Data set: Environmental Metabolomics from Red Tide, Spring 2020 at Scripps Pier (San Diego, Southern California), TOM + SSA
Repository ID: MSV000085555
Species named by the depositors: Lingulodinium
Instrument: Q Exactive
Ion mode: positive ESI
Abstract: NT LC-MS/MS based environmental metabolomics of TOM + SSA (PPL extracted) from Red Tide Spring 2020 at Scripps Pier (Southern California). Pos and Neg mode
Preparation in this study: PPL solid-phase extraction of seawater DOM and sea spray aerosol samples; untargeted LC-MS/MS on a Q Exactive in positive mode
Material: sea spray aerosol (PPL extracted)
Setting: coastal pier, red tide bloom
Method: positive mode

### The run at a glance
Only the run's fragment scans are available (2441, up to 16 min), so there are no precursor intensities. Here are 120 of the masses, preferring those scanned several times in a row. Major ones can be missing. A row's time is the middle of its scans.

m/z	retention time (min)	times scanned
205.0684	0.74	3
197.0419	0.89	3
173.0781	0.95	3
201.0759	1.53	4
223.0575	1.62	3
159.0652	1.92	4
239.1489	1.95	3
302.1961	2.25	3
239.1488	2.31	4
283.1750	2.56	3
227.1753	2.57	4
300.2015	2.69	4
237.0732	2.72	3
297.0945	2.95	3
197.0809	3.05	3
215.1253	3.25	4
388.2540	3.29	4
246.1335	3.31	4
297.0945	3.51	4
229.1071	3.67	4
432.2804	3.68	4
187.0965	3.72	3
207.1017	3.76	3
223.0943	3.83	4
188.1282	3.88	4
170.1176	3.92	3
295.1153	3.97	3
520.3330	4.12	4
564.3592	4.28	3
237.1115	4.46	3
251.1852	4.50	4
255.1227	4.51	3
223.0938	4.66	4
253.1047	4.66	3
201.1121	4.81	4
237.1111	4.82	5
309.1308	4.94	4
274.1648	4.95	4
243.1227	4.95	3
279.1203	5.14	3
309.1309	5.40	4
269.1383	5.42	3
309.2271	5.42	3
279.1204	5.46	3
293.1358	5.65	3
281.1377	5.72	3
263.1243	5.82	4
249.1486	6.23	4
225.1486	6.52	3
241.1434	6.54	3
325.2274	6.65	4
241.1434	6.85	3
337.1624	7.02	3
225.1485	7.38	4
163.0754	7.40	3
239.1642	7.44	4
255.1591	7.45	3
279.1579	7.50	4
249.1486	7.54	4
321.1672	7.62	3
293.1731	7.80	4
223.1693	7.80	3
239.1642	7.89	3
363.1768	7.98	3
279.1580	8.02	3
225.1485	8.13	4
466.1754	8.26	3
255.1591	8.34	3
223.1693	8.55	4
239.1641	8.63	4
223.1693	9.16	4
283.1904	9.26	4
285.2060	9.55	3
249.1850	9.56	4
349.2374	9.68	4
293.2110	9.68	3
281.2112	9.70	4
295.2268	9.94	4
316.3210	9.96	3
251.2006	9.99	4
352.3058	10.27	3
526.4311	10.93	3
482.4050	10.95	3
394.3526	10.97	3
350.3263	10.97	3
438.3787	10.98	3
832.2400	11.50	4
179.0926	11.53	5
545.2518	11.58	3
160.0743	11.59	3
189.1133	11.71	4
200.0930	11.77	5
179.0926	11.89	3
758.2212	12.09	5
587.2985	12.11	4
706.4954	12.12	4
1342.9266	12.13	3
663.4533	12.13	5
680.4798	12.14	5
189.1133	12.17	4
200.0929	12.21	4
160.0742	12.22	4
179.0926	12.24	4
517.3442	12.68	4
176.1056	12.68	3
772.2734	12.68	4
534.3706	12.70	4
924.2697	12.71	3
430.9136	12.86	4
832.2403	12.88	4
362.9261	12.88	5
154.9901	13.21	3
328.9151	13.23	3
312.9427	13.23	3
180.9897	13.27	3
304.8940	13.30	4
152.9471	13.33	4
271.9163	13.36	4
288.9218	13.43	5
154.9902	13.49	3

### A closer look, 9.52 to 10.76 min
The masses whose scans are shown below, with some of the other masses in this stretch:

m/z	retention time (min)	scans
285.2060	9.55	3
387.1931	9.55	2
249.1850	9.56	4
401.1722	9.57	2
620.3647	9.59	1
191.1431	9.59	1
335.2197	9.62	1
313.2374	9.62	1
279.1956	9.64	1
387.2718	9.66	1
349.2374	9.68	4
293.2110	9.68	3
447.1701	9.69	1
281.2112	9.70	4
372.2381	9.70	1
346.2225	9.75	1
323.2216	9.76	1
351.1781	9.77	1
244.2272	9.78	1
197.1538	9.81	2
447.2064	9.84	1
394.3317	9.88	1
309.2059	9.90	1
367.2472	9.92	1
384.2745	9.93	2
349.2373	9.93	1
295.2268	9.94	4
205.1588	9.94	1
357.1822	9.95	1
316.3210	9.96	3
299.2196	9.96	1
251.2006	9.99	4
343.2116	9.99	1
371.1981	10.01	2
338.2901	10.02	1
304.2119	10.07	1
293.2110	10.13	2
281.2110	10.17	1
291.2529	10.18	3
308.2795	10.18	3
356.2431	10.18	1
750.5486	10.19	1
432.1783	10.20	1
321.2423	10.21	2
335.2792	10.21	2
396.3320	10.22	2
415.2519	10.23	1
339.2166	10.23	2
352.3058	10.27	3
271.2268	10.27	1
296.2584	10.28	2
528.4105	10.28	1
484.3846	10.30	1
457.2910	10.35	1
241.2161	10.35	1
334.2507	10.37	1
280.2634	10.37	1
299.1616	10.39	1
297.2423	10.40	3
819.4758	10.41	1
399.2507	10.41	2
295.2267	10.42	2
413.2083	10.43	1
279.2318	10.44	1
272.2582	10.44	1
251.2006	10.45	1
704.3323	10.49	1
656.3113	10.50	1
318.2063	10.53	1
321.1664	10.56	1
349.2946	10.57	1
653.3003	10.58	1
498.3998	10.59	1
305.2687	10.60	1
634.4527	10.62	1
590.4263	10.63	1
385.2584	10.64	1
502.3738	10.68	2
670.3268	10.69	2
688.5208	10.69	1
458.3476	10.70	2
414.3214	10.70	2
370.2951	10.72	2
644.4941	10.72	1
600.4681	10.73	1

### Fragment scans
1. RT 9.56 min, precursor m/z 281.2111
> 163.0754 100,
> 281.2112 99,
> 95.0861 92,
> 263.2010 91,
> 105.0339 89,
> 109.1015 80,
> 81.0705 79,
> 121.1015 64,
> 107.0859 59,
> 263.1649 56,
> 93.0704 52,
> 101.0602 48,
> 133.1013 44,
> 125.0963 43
The ion is C17H29O3+.
Assigned peaks:
  81.0705 C6H9+
  93.0704 C7H9+ (loss of C10H20O3)
  95.0861 C7H11+ (loss of C10H18O3)
  101.0602 C5H9O2+ (loss of C12H20O)
  105.0339 C7H5O+
  107.0859 C8H11+ (loss of C9H18O3)
  109.1015 C8H13+ (loss of C9H16O3)
  125.0963 C8H13O+ (loss of C9H16O2)
  263.2010 C17H27O2+ (loss of H2O)
  281.2112 precursor

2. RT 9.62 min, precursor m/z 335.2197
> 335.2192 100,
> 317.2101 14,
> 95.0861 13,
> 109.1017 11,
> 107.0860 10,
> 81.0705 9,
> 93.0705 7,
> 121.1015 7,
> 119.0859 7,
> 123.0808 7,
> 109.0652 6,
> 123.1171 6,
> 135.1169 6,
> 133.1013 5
The ion is C18H32NaO4+. Another ion of the same compound would help confirm this.
Assigned peaks:
  81.0705 C6H9+
  93.0705 C7H9+
  95.0861 C7H11+
  107.0860 C8H11+
  109.0652 C7H9O+
  109.1017 C8H13+
  119.0859 C9H11+
  123.1171 C9H15+
  135.1169 C10H15+
  317.2101 C18H30NaO3+ (loss of H2O)
  335.2192 precursor

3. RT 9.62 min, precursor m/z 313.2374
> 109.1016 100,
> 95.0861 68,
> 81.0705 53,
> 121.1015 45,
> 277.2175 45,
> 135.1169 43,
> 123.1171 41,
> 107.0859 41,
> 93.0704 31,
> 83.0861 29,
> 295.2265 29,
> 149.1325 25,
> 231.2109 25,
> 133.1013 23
The ion is C18H33O4+.
Assigned peaks:
  81.0705 C6H9+
  83.0861 C6H11+
  93.0704 C7H9+
  95.0861 C7H11+
  107.0859 C8H11+
  109.1016 C8H13+
  123.1171 C9H15+ (loss of C9H18O4)
  135.1169 C10H15+ (loss of C8H18O4)
  149.1325 C11H17+ (loss of C7H16O4)
  231.2109 C17H27+
  277.2175 C18H29O2+ (loss of 2 H2O)

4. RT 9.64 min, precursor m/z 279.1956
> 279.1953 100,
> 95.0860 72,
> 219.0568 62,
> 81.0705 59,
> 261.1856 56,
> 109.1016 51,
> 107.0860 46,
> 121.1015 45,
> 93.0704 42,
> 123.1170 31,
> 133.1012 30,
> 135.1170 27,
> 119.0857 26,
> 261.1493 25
The ion is C17H27O3+.
Assigned peaks:
  81.0705 C6H9+ (loss of C11H18O3)
  93.0704 C7H9+ (loss of C10H18O3)
  95.0860 C7H11+ (loss of C10H16O3)
  107.0860 C8H11+ (loss of C9H16O3)
  109.1016 C8H13+ (loss of C9H14O3)
  119.0857 C9H11+ (loss of C8H16O3)
  123.1170 C9H15+ (loss of C8H12O3)
  135.1170 C10H15+ (loss of C7H12O3)
  261.1856 C17H25O2+ (loss of H2O)
  279.1953 precursor

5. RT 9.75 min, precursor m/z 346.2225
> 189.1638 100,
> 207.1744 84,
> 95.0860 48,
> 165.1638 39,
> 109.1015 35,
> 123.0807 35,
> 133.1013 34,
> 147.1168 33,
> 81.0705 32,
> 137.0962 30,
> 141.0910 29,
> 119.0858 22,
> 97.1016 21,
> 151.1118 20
Likely formula C17H28O6 ([M+NH4]+, ion C17H32NO6+).
Assigned peaks:
  81.0705 C6H9+
  95.0860 C7H11+
  97.1016 C7H13+
  109.1015 C8H13+
  119.0858 C9H11+
  141.0910 C8H13O2+
  147.1168 C11H15+
  151.1118 C10H15O+ (loss of C7H17NO5)
  165.1638 C12H21+ (loss of C5H11NO6)
  189.1638 C14H21+
  207.1744 C14H23O+ (loss of C3H9NO5)

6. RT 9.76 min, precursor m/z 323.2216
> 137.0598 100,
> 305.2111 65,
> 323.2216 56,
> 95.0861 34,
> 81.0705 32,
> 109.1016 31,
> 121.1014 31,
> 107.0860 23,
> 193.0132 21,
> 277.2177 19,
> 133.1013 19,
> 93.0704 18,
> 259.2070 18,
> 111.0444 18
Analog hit: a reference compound | CC1=C(CCC(C)CC(=O)O)C2(C)CCCC(C)(C)C2C(=O)C1 | [M+H]+ | delta +1.9793 | +O -CH2. So [M+H]+ of C19H30O4. Treat the relationship as a lead only.
Assigned peaks:
  81.0705 C6H9+
  93.0704 C7H9+
  95.0861 C7H11+
  107.0860 C8H11+
  109.1016 C8H13+
  111.0444 C6H7O2+
  137.0598 C8H9O2+ (loss of C11H22O2)
  259.2070 C18H27O+ (loss of CH2O2 + H2O)
  277.2177 C18H29O2+ (loss of CH2O2)
  305.2111 C19H29O3+ (loss of H2O)
  323.2216 precursor

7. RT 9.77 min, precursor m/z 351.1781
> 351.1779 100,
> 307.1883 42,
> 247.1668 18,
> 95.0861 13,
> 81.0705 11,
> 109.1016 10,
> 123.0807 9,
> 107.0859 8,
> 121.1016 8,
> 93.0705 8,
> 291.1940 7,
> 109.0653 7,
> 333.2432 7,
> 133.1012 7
Appears at about the same time as scan 5, and the two masses fit one molecule, C17H28O6, as [M+NH4]+ there and [M+Na]+ here. The ion is then C17H28NaO6+.
Assigned peaks:
  81.0705 C6H9+
  93.0705 C7H9+
  95.0861 C7H11+
  107.0859 C8H11+
  109.0653 C7H9O+
  109.1016 C8H13+
  247.1668 C14H24NaO2+ (loss of C3H4O4)
  307.1883 C16H28NaO4+ (loss of CO2)
  351.1779 precursor

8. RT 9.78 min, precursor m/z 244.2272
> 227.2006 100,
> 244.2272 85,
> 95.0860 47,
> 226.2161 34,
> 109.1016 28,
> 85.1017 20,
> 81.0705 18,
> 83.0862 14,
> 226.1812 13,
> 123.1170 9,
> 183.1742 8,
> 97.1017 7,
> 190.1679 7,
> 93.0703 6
The ion is C14H30NO2+. Likely class: Organonitrogen compounds.
Assigned peaks:
  81.0705 C6H9+
  83.0862 C6H11+ (loss of C8H19NO2)
  85.1017 C6H13+ (loss of C8H17NO2)
  93.0703 C7H9+
  95.0860 C7H11+
  97.1017 C7H13+ (loss of C7H17NO2)
  109.1016 C8H13+
  123.1170 C9H15+
  183.1742 C12H23O+ (loss of C2H7NO)
  227.2006 C14H27O2+ (loss of NH3)
  244.2272 precursor

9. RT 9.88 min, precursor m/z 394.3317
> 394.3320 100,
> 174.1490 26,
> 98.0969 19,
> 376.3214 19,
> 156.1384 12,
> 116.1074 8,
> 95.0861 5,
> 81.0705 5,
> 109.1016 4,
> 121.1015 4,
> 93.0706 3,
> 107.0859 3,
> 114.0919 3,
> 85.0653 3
Likely formula C24H43NO3 ([M+H]+, ion C24H44NO3+).
Assigned peaks:
  81.0705 C6H9+
  85.0653 C5H9O+
  93.0706 C7H9+
  95.0861 C7H11+
  98.0969 C6H12N+
  107.0859 C8H11+
  109.1016 C8H13+
  114.0919 C6H12NO+
  116.1074 C6H14NO+
  156.1384 C9H18NO+
  174.1490 C9H20NO2+
  376.3214 C24H42NO2+ (loss of H2O)
  394.3320 precursor

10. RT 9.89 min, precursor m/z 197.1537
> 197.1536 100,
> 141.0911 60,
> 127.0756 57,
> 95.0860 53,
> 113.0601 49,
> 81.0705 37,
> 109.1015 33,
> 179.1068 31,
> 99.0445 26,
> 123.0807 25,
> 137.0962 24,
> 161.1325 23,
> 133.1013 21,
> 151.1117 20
The ion is C12H21O2+.
Assigned peaks:
  81.0705 C6H9+ (loss of C6H12O2)
  95.0860 C7H11+ (loss of C5H10O2)
  99.0445 C5H7O2+ (loss of C7H14)
  109.1015 C8H13+ (loss of C4H8O2)
  113.0601 C6H9O2+ (loss of C6H12)
  127.0756 C7H11O2+ (loss of C5H10)
  141.0911 C8H13O2+ (loss of C4H8)
  151.1117 C10H15O+ (loss of C2H6O)
  161.1325 C12H17+ (loss of 2 H2O)
  197.1536 precursor

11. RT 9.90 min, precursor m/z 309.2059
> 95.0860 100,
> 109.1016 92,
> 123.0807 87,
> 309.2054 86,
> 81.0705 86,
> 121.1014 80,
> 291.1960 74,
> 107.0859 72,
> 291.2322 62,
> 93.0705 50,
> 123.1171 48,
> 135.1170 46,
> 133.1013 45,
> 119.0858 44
The ion is C18H29O4+.
Assigned peaks:
  81.0705 C6H9+
  93.0705 C7H9+
  95.0860 C7H11+
  107.0859 C8H11+
  109.1016 C8H13+
  119.0858 C9H11+ (loss of C9H18O4)
  123.1171 C9H15+ (loss of C9H14O4)
  135.1170 C10H15+ (loss of C8H14O4)
  291.1960 C18H27O3+ (loss of H2O)
  309.2054 precursor

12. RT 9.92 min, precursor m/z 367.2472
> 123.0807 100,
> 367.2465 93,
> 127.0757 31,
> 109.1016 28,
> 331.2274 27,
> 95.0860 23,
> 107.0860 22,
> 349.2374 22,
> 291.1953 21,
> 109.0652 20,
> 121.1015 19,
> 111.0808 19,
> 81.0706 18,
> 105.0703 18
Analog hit: FA 18:2;O3 | [M+H-H2O]+ | delta +56.0262 | +C3H4O. Ion formula C21H35O5+. The link is tentative.
Assigned peaks:
  81.0706 C6H9+
  95.0860 C7H11+
  105.0703 C8H9+
  107.0860 C8H11+
  109.0652 C7H9O+
  109.1016 C8H13+
  111.0808 C7H11O+
  331.2274 C21H31O3+ (loss of 2 H2O)
  367.2465 precursor

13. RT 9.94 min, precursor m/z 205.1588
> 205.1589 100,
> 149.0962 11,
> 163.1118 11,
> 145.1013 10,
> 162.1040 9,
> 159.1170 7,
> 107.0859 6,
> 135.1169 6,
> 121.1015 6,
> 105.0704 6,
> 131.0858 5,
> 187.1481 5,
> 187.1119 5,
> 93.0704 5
The ion is C14H21O+.
Assigned peaks:
  93.0704 C7H9+ (loss of C7H12O)
  105.0704 C8H9+ (loss of C6H12O)
  107.0859 C8H11+ (loss of C6H10O)
  131.0858 C10H11+ (loss of C4H10O)
  135.1169 C10H15+ (loss of C4H6O)
  145.1013 C11H13+ (loss of C3H8O)
  159.1170 C12H15+ (loss of C2H6O)
  162.1040 C11H14O+•
  163.1118 C11H15O+ (loss of C3H6)
  187.1481 C14H19+ (loss of H2O)
  205.1589 precursor

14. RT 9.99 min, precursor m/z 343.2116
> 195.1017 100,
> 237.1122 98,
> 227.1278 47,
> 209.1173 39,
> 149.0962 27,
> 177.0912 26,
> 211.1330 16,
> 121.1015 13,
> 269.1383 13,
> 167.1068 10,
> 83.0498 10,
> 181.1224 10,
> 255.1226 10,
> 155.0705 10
Likely formula C18H30O6 ([M+H]+, ion C18H31O6+).
Assigned peaks:
  83.0498 C5H7O+
  155.0705 C8H11O3+ (loss of C10H20O3)
  167.1068 C10H15O2+ (loss of C8H16O4)
  177.0912 C11H13O2+
  181.1224 C11H17O2+ (loss of C7H14O4)
  195.1017 C11H15O3+ (loss of C7H16O3)
  209.1173 C12H17O3+ (loss of C6H14O3)
  211.1330 C12H19O3+ (loss of C6H12O3)
  227.1278 C12H19O4+ (loss of C6H12O2)
  255.1226 C13H19O5+ (loss of C5H12O)
  269.1383 C14H21O5+ (loss of C4H10O)

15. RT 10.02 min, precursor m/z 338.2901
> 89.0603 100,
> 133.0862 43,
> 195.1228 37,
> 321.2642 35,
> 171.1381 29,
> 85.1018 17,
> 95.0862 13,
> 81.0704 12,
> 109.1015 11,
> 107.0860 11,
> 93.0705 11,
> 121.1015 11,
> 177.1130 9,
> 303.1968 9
Likely formula C17H36O5 ([M+NH4]+, ion C17H40NO5+). Likely class: Organooxygen compounds. A better scan would help confirm this.
Structure candidates for C17H36O5 [M+NH4]+, most likely first:
  2-[2-[2-(2-nonoxyethoxy)ethoxy]ethoxy]ethanol, CCCCCCCCCOCCOCCOCCOCCO 0.33
  not listed 0.67
Assigned peaks:
  81.0704 C6H9+
  85.1018 C6H13+
  93.0705 C7H9+
  95.0862 C7H11+
  107.0860 C8H11+
  109.1015 C8H13+
  171.1381 C10H19O2+
  195.1228 C8H19O5+ (loss of C9H21N)
  321.2642 C17H37O5+ (loss of NH3)

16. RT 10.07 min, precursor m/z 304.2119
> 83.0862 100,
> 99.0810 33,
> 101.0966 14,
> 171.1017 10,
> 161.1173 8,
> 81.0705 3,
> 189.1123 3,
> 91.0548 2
The ion is C15H30NO5+.
Assigned peaks:
  83.0862 C6H11+
  99.0810 C6H11O+
  101.0966 C6H13O+
  161.1173 C8H17O3+ (loss of C7H13NO2)
  171.1017 C9H15O3+ (loss of C6H15NO2)

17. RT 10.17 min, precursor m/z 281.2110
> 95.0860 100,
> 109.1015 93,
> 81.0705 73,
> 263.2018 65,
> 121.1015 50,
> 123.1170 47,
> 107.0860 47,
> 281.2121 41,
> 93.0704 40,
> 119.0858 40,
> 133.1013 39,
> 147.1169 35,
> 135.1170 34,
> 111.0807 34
The ion is C17H29O3+.
Assigned peaks:
  81.0705 C6H9+
  93.0704 C7H9+ (loss of C10H20O3)
  95.0860 C7H11+ (loss of C10H18O3)
  107.0860 C8H11+ (loss of C9H18O3)
  109.1015 C8H13+ (loss of C9H16O3)
  111.0807 C7H11O+ (loss of C10H18O2)
  119.0858 C9H11+ (loss of C8H18O3)
  123.1170 C9H15+ (loss of C8H14O3)
  135.1170 C10H15+ (loss of C7H14O3)
  147.1169 C11H15+ (loss of C6H14O3)
  263.2018 C17H27O2+ (loss of H2O)
  281.2121 precursor

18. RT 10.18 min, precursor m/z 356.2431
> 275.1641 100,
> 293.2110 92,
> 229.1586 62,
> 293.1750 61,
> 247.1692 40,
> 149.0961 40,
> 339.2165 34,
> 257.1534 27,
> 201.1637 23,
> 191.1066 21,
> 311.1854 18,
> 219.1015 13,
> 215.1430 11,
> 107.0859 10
Likely formula C19H30O5 ([M+NH4]+, ion C19H34NO5+).
Assigned peaks:
  107.0859 C8H11+
  191.1066 C12H15O2+
  229.1586 C16H21O+
  247.1692 C16H23O2+
  275.1641 C17H23O3+
  293.1750 C17H25O4+
  311.1854 C17H27O5+ (loss of C2H7N)

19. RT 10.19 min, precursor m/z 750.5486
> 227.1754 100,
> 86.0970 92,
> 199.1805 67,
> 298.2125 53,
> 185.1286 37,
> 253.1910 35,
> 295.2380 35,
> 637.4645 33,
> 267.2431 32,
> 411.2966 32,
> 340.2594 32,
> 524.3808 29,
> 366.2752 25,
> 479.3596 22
Likely formula C39H71N7O7 ([M+H]+, ion C39H72N7O7+). Likely class: Carboxylic acids and derivatives.
Structure candidates for C39H71N7O7 [M+H]+, most likely first:
  CC(C)CC1NC(=O)C(C)NC(=O)C(CC(C)C)NC(=O)C(CC(C)C)NC(=O)C(CC(C)C)NC(=O)C(CC(C)C)NC(=O)C(CC(C)C)NC1=O (in silico) 0.13
  not listed 0.87
Assigned peaks:
  86.0970 C5H12N+
  185.1286 C9H17N2O2+
  199.1805 C11H23N2O+
  227.1754 C12H23N2O2+
  253.1910 C14H25N2O2+
  267.2431 C16H31N2O+
  340.2594 C16H32N6O2+•
  411.2966 C19H37N7O3+•
  524.3808 C27H50N5O5+

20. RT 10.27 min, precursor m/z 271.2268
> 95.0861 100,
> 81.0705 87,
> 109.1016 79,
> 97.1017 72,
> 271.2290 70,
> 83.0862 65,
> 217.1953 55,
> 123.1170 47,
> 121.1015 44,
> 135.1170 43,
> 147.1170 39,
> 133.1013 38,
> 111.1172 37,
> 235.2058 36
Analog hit: 12-Hydroxy lauric acid | O=C(O)CCCCCCCCCCCO | [M+H]+ | delta +54.0470 | +C4H6. Formula C16H30O3, [M+H]+. The scaffold is a hypothesis.
Assigned peaks:
  81.0705 C6H9+ (loss of C10H22O3)
  83.0862 C6H11+ (loss of C10H20O3)
  95.0861 C7H11+ (loss of C9H20O3)
  97.1017 C7H13+ (loss of C9H18O3)
  109.1016 C8H13+ (loss of C8H18O3)
  111.1172 C8H15+ (loss of C8H16O3)
  123.1170 C9H15+ (loss of C7H16O3)
  135.1170 C10H15+
  147.1170 C11H15+
  217.1953 C16H25+ (loss of 3 H2O)
  235.2058 C16H27O+ (loss of 2 H2O)
  271.2290 precursor

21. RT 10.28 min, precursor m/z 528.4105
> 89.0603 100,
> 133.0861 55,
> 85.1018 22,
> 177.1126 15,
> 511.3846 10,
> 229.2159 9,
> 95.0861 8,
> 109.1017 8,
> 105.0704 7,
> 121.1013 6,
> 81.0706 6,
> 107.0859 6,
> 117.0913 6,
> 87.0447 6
Likely formula C26H54O9 ([M+NH4]+, ion C26H58NO9+). Likely class: Organooxygen compounds.
Structure candidates for C26H54O9 [M+NH4]+, most likely first:
  CCCCCCCCCCOCCOCCOCCOCCOCCOCCOCCOCCO 0.46
  CC(C)CCCCCCCOCCOCCOCCOCCOCCOCCOCCOCCO 0.05
  not listed 0.49
Assigned peaks:
  81.0706 C6H9+
  85.1018 C6H13+
  87.0447 C4H7O2+
  89.0603 C4H9O2+
  95.0861 C7H11+
  105.0704 C8H9+
  107.0859 C8H11+
  109.1017 C8H13+
  117.0913 C6H13O2+
  177.1126 C8H17O4+
  511.3846 C26H55O9+ (loss of NH3)

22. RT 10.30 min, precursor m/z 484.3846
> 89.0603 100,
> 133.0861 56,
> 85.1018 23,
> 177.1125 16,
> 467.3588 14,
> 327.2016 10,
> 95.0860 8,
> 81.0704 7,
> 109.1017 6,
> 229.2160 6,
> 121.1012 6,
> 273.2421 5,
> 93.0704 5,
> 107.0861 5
Likely formula C24H50O8 ([M+NH4]+, ion C24H54NO8+). Likely class: Organooxygen compounds.
Structure candidates for C24H50O8 [M+NH4]+, most likely first:
  CCCCCCCCCCOCCOCCOCCOCCOCCOCCOCCO 0.50
  not listed 0.50
Assigned peaks:
  81.0704 C6H9+
  85.1018 C6H13+
  89.0603 C4H9O2+
  93.0704 C7H9+
  95.0860 C7H11+
  107.0861 C8H11+
  109.1017 C8H13+
  177.1125 C8H17O4+
  229.2160 C14H29O2+
  327.2016 C14H31O8+ (loss of C10H23N)
  467.3588 C24H51O8+ (loss of NH3)

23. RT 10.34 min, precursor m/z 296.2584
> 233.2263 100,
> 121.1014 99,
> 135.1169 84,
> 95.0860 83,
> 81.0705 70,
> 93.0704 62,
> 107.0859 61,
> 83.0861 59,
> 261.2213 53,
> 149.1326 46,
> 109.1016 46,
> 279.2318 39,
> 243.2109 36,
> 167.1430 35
The ion is C18H34NO2+.
Assigned peaks:
  81.0705 C6H9+
  83.0861 C6H11+
  93.0704 C7H9+
  95.0860 C7H11+
  107.0859 C8H11+ (loss of C10H23NO2)
  109.1016 C8H13+ (loss of C10H21NO2)
  135.1169 C10H15+ (loss of C8H19NO2)
  149.1326 C11H17+ (loss of C7H17NO2)
  167.1430 C11H19O+ (loss of C7H15NO)
  233.2263 C17H29+ (loss of CH5NO2)
  243.2109 C18H27+ (loss of 2 H2O + NH3)
  261.2213 C18H29O+ (loss of H2O + NH3)
  279.2318 C18H31O2+ (loss of NH3)

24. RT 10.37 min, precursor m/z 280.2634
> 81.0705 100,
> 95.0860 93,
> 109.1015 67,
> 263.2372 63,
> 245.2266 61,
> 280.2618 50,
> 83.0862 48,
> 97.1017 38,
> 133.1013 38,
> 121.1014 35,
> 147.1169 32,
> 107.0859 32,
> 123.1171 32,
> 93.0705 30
Probably FA 18:2 amide, C18H33NO, as [M+H]+.
Assigned peaks:
  81.0705 C6H9+ (loss of C12H25NO)
  83.0862 C6H11+ (loss of C12H23NO)
  93.0705 C7H9+ (loss of C11H25NO)
  95.0860 C7H11+ (loss of C11H23NO)
  97.1017 C7H13+ (loss of C11H21NO)
  107.0859 C8H11+ (loss of C10H23NO)
  109.1015 C8H13+ (loss of C10H21NO)
  123.1171 C9H15+ (loss of C9H19NO)
  147.1169 C11H15+
  245.2266 C18H29+ (loss of H2O + NH3)
  263.2372 C18H31O+ (loss of NH3)
  280.2618 precursor

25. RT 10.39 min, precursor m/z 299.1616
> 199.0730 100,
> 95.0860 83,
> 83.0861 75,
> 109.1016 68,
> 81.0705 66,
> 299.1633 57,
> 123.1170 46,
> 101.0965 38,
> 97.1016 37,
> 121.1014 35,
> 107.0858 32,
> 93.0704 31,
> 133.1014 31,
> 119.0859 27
The ion is C17H24NaO3+. Another ion of the same compound would help confirm this.
Assigned peaks:
  81.0705 C6H9+
  83.0861 C6H11+
  93.0704 C7H9+
  95.0860 C7H11+
  97.1016 C7H13+
  101.0965 C6H13O+ (loss of C11H11NaO2)
  107.0858 C8H11+ (loss of C9H13NaO3)
  109.1016 C8H13+ (loss of C9H11NaO3)
  119.0859 C9H11+ (loss of C8H13NaO3)
  123.1170 C9H15+ (loss of C8H9NaO3)
  199.0730 C11H12NaO2+ (loss of C6H12O)
  299.1633 precursor

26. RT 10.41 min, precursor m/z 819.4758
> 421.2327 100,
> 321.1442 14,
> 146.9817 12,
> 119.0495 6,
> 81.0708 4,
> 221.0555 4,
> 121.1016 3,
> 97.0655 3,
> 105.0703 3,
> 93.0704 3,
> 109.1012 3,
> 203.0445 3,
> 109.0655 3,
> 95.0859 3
The ion is C36H78NaO14P2+. Likely class: Organic phosphoric acids and derivatives.
Assigned peaks:
  81.0708 C6H9+
  119.0495 C8H7O+
  321.1442 C12H27NaO6P+
  421.2327 C18H39NaO7P+

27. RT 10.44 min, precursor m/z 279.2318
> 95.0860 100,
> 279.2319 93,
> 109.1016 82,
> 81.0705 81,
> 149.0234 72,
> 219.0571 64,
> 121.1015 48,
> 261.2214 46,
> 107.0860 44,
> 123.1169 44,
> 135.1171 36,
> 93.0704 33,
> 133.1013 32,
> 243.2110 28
The ion is C18H31O2+. Likely class: Fatty Acyls.
Assigned peaks:
  81.0705 C6H9+ (loss of C12H22O2)
  93.0704 C7H9+ (loss of C11H22O2)
  95.0860 C7H11+ (loss of C11H20O2)
  107.0860 C8H11+ (loss of C10H20O2)
  109.1016 C8H13+ (loss of C10H18O2)
  123.1169 C9H15+ (loss of C9H16O2)
  135.1171 C10H15+ (loss of C8H16O2)
  243.2110 C18H27+ (loss of 2 H2O)
  261.2214 C18H29O+ (loss of H2O)
  279.2319 precursor

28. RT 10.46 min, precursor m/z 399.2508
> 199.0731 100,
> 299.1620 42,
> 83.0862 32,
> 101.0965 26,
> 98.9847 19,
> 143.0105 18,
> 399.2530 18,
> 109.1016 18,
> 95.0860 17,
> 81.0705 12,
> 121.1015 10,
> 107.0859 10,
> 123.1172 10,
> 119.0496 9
[M+H]+ of C18H39O7P, probably Tri(butoxyethyl)phosphate, CCCCOCCOP(=O)(OCCOCCCC)OCCOCCCC. Likely class: Organic phosphoric acids and derivatives.
Structure candidates for C18H39O7P [M+H]+, most likely first:
  Tri(butoxyethyl)phosphate, CCCCOCCOP(=O)(OCCOCCCC)OCCOCCCC 0.82
  not listed 0.18
Assigned peaks:
  81.0705 C6H9+
  83.0862 C6H11+
  95.0860 C7H11+
  98.9847 H4O4P+
  101.0965 C6H13O+
  107.0859 C8H11+
  109.1016 C8H13+
  119.0496 C8H7O+
  123.1172 C9H15+
  143.0105 C2H8O5P+
  199.0731 C6H16O5P+
  299.1620 C12H28O6P+ (loss of C6H12O)
  399.2530 precursor

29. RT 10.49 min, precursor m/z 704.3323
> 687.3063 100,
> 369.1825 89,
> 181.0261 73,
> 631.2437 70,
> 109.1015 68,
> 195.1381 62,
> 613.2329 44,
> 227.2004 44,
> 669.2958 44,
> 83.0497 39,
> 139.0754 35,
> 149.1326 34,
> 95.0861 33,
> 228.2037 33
C28H51N5NaO14+ fits the precursor's mass; [M+Na]+ of C28H51N5O14. Structure not assigned.
Assigned peaks:
  83.0497 C5H7O+
  95.0861 C7H11+
  109.1015 C8H13+
  139.0754 C8H11O2+
  149.1326 C11H17+
  195.1381 C12H19O2+
  227.2004 C14H27O2+
  369.1825 C21H25N2O4+
  631.2437 C24H40N4NaO14+ (loss of C4H11N)
  687.3063 C28H48N4NaO14+ (loss of NH3)

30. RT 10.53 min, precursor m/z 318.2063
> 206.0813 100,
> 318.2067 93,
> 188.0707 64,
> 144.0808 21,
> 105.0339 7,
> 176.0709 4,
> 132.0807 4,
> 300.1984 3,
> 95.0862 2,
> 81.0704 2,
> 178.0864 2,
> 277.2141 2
The ion is C19H28NO3+.
Assigned peaks:
  105.0339 C7H5O+
  144.0808 C10H10N+ (loss of C9H18O3)
  176.0709 C10H10NO2+ (loss of C9H18O)
  188.0707 C11H10NO2+ (loss of C8H18O)
  206.0813 C11H12NO3+ (loss of C8H16)
  318.2067 precursor

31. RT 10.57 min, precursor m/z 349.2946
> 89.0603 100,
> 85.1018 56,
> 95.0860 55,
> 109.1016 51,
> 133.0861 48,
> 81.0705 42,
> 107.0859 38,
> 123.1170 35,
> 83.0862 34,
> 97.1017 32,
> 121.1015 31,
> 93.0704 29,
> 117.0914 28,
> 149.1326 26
Likely formula C19H40O5 ([M+H]+, ion C19H41O5+). Likely class: Organooxygen compounds.
Structure candidates for C19H40O5 [M+H]+, most likely first:
  2-[2-[2-(2-undecoxyethoxy)ethoxy]ethoxy]ethanol, CCCCCCCCCCCOCCOCCOCCOCCO 0.54
  2-[2-[2-[2-(3-methyldecoxy)ethoxy]ethoxy]ethoxy]ethanol, CCCCCCCC(C)CCOCCOCCOCCOCCO 0.05
  not listed 0.41
Assigned peaks:
  81.0705 C6H9+
  83.0862 C6H11+
  85.1018 C6H13+
  93.0704 C7H9+
  95.0860 C7H11+
  97.1017 C7H13+
  107.0859 C8H11+
  109.1016 C8H13+
  117.0914 C6H13O2+
  123.1170 C9H15+
  149.1326 C11H17+

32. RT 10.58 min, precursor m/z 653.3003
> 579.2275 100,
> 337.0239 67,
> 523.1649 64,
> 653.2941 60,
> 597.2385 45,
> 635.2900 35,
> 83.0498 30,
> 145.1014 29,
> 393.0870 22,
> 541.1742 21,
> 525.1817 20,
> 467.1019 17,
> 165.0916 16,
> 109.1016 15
Losses from the precursor: C4H8 to 597.2385. Small ions: 165.0916 C10H13O2+, 145.1014 C11H13+, 109.1016 C8H13+, 83.0498 C5H7O+.

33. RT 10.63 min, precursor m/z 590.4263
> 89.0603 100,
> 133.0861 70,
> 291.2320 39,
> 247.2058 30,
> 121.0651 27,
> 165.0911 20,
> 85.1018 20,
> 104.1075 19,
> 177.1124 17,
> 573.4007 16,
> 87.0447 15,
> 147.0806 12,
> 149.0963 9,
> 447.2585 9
The ion is C31H60NO9+. Likely class: Phenol ethers.
Assigned peaks:
  85.1018 C6H13+
  87.0447 C4H7O2+
  121.0651 C8H9O+
  147.0806 C10H11O+
  165.0911 C10H13O2+
  247.2058 C17H27O+
  291.2320 C19H31O2+
  573.4007 C31H57O9+ (loss of NH3)

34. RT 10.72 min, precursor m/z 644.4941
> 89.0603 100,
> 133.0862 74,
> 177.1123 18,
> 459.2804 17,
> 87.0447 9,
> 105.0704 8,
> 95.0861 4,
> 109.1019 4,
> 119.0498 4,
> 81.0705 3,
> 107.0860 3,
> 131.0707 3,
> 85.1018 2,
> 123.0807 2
Likely formula C32H66O11 ([M+NH4]+, ion C32H70NO11+). Likely class: Organooxygen compounds.
Structure candidates for C32H66O11 [M+NH4]+, most likely first:
  CCCCCCCCCCCCOCCOCCOCCOCCOCCOCCOCCOCCOCCOCCO 0.37
  CC(C)CC(C)CC(CC(C)C)OCCOCCOCCOCCOCCOCCOCCOCCOCCOCCO 0.06
  CCCCCCCCCCC(C)OCCOCCOCCOCCOCCOCCOCCOCCOCCOCCO (in silico) 0.04
  not listed 0.53
Assigned peaks:
  87.0447 C4H7O2+
  89.0603 C4H9O2+
  95.0861 C7H11+
  105.0704 C8H9+
  177.1123 C8H17O4+
  459.2804 C20H43O11+ (loss of C12H27N)

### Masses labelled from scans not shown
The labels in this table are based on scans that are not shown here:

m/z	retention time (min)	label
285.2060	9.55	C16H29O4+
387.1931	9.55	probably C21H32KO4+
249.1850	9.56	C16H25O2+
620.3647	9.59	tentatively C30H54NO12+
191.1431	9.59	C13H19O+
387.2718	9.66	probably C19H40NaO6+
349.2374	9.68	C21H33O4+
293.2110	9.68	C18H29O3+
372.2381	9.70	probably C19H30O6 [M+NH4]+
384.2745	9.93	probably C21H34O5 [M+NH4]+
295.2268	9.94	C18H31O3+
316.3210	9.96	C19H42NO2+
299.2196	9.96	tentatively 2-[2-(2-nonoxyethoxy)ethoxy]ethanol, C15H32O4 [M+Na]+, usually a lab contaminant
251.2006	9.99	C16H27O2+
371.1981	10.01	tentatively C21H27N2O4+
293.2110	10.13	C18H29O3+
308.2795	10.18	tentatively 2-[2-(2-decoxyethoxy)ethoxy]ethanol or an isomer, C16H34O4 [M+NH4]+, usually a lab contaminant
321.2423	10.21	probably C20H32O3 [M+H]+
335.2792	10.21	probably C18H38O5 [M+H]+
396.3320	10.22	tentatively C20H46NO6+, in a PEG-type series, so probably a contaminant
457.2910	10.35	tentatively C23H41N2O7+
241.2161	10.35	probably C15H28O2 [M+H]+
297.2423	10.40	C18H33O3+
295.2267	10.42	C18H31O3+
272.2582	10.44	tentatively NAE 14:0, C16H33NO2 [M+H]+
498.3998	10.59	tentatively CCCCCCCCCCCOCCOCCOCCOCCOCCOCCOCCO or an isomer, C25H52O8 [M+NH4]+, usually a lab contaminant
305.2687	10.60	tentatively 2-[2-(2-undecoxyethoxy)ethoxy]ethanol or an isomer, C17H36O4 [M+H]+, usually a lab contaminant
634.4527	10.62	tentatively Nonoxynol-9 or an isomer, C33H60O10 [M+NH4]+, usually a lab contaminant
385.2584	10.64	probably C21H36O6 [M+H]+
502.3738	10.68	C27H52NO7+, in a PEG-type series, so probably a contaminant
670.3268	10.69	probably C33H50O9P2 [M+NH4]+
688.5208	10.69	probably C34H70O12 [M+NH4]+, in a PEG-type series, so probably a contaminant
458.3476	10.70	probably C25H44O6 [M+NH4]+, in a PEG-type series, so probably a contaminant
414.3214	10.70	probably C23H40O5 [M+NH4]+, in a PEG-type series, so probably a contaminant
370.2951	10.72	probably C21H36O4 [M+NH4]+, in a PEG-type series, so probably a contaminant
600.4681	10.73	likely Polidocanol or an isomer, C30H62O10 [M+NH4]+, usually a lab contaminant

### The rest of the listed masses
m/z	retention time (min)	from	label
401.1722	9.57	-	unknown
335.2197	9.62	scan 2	probably C18H32NaO4+
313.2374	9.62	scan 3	C18H33O4+
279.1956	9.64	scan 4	C17H27O3+
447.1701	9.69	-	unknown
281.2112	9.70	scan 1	C17H29O3+
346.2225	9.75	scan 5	probably C17H28O6 [M+NH4]+
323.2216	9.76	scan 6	probably C19H30O4 [M+H]+
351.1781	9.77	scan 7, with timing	probably [M+Na]+ of the molecule that gives 346.2225 (C17H28O6)
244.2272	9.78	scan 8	C14H30NO2+
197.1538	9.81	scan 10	C12H21O2+
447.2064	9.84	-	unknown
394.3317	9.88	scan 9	probably C24H43NO3 [M+H]+
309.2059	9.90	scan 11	C18H29O4+
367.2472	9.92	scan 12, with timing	probably [M+H]+ of the molecule that gives 384.2745 (C21H34O5)
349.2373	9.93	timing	probably [M+H-H2O]+ of the molecule that gives 384.2745 (C21H34O5)
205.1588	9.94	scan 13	C14H21O+
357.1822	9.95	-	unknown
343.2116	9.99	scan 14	probably C18H30O6 [M+H]+
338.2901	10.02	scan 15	probably C17H36O5 [M+NH4]+
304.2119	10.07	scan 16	C15H30NO5+
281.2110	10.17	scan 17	C17H29O3+
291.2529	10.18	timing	probably [M+H]+ of the molecule that gives 308.2795 (tentatively 2-[2-(2-decoxyethoxy)ethoxy]ethanol or an isomer), usually a lab contaminant
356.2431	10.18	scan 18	probably C19H30O5 [M+NH4]+
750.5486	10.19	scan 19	probably C39H71N7O7 [M+H]+
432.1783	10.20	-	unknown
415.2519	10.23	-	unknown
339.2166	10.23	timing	probably [M+H]+ of the molecule that gives 356.2431 (C19H30O5)
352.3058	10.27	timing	probably [M+NH4]+ of the molecule that gives 335.2792 (C18H38O5)
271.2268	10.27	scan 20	probably C16H30O3 [M+H]+
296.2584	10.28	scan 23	C18H34NO2+
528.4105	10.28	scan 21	probably C26H54O9 [M+NH4]+, in a PEG-type series, so probably a contaminant
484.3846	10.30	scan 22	probably C24H50O8 [M+NH4]+, in a PEG-type series, so probably a contaminant
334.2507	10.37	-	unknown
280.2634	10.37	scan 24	likely FA 18:2 amide, C18H33NO [M+H]+
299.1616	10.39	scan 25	probably C17H24NaO3+
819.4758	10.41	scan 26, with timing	probably [2M+Na]+ of the molecule that gives 399.2507 (likely Tri(butoxyethyl)phosphate), usually a lab contaminant
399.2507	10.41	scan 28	likely Tri(butoxyethyl)phosphate, C18H39O7P [M+H]+, usually a lab contaminant
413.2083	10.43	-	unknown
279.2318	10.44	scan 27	C18H31O2+
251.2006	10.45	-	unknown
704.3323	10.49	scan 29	probably C28H51N5O14 [M+Na]+
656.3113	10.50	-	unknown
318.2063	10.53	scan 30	C19H28NO3+
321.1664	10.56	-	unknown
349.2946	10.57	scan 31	probably C19H40O5 [M+H]+
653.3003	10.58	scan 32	unknown
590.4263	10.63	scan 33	C31H60NO9+, in a PEG-type series, so probably a contaminant
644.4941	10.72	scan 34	probably C32H66O11 [M+NH4]+, in a PEG-type series, so probably a contaminant

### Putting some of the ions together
- At 9.75 min, 2 masses probably come from one molecule, C17H28O6: 346.2225 [M+NH4]+ and 351.1781 [M+Na]+.
- At 9.93 min, 3 masses probably come from one molecule, C21H34O5: 384.2745 [M+NH4]+, 367.2472 [M+H]+ and 349.2373 [M+H-H2O]+.
- At 10.18 min, 2 masses probably come from one molecule, tentatively 2-[2-(2-decoxyethoxy)ethoxy]ethanol or an isomer (C16H34O4), usually a lab contaminant: 308.2795 [M+NH4]+ and 291.2529 [M+H]+.
- At 10.18 min, 2 masses probably come from one molecule, C19H30O5: 356.2431 [M+NH4]+ and 339.2166 [M+H]+.
- At 10.21 min, 2 masses probably come from one molecule, C18H38O5: 335.2792 [M+H]+ and 352.3058 [M+NH4]+.
- At 10.41 min, 2 masses probably come from one molecule, likely Tri(butoxyethyl)phosphate (C18H39O7P), usually a lab contaminant: 399.2507 [M+H]+ and 819.4758 [2M+Na]+.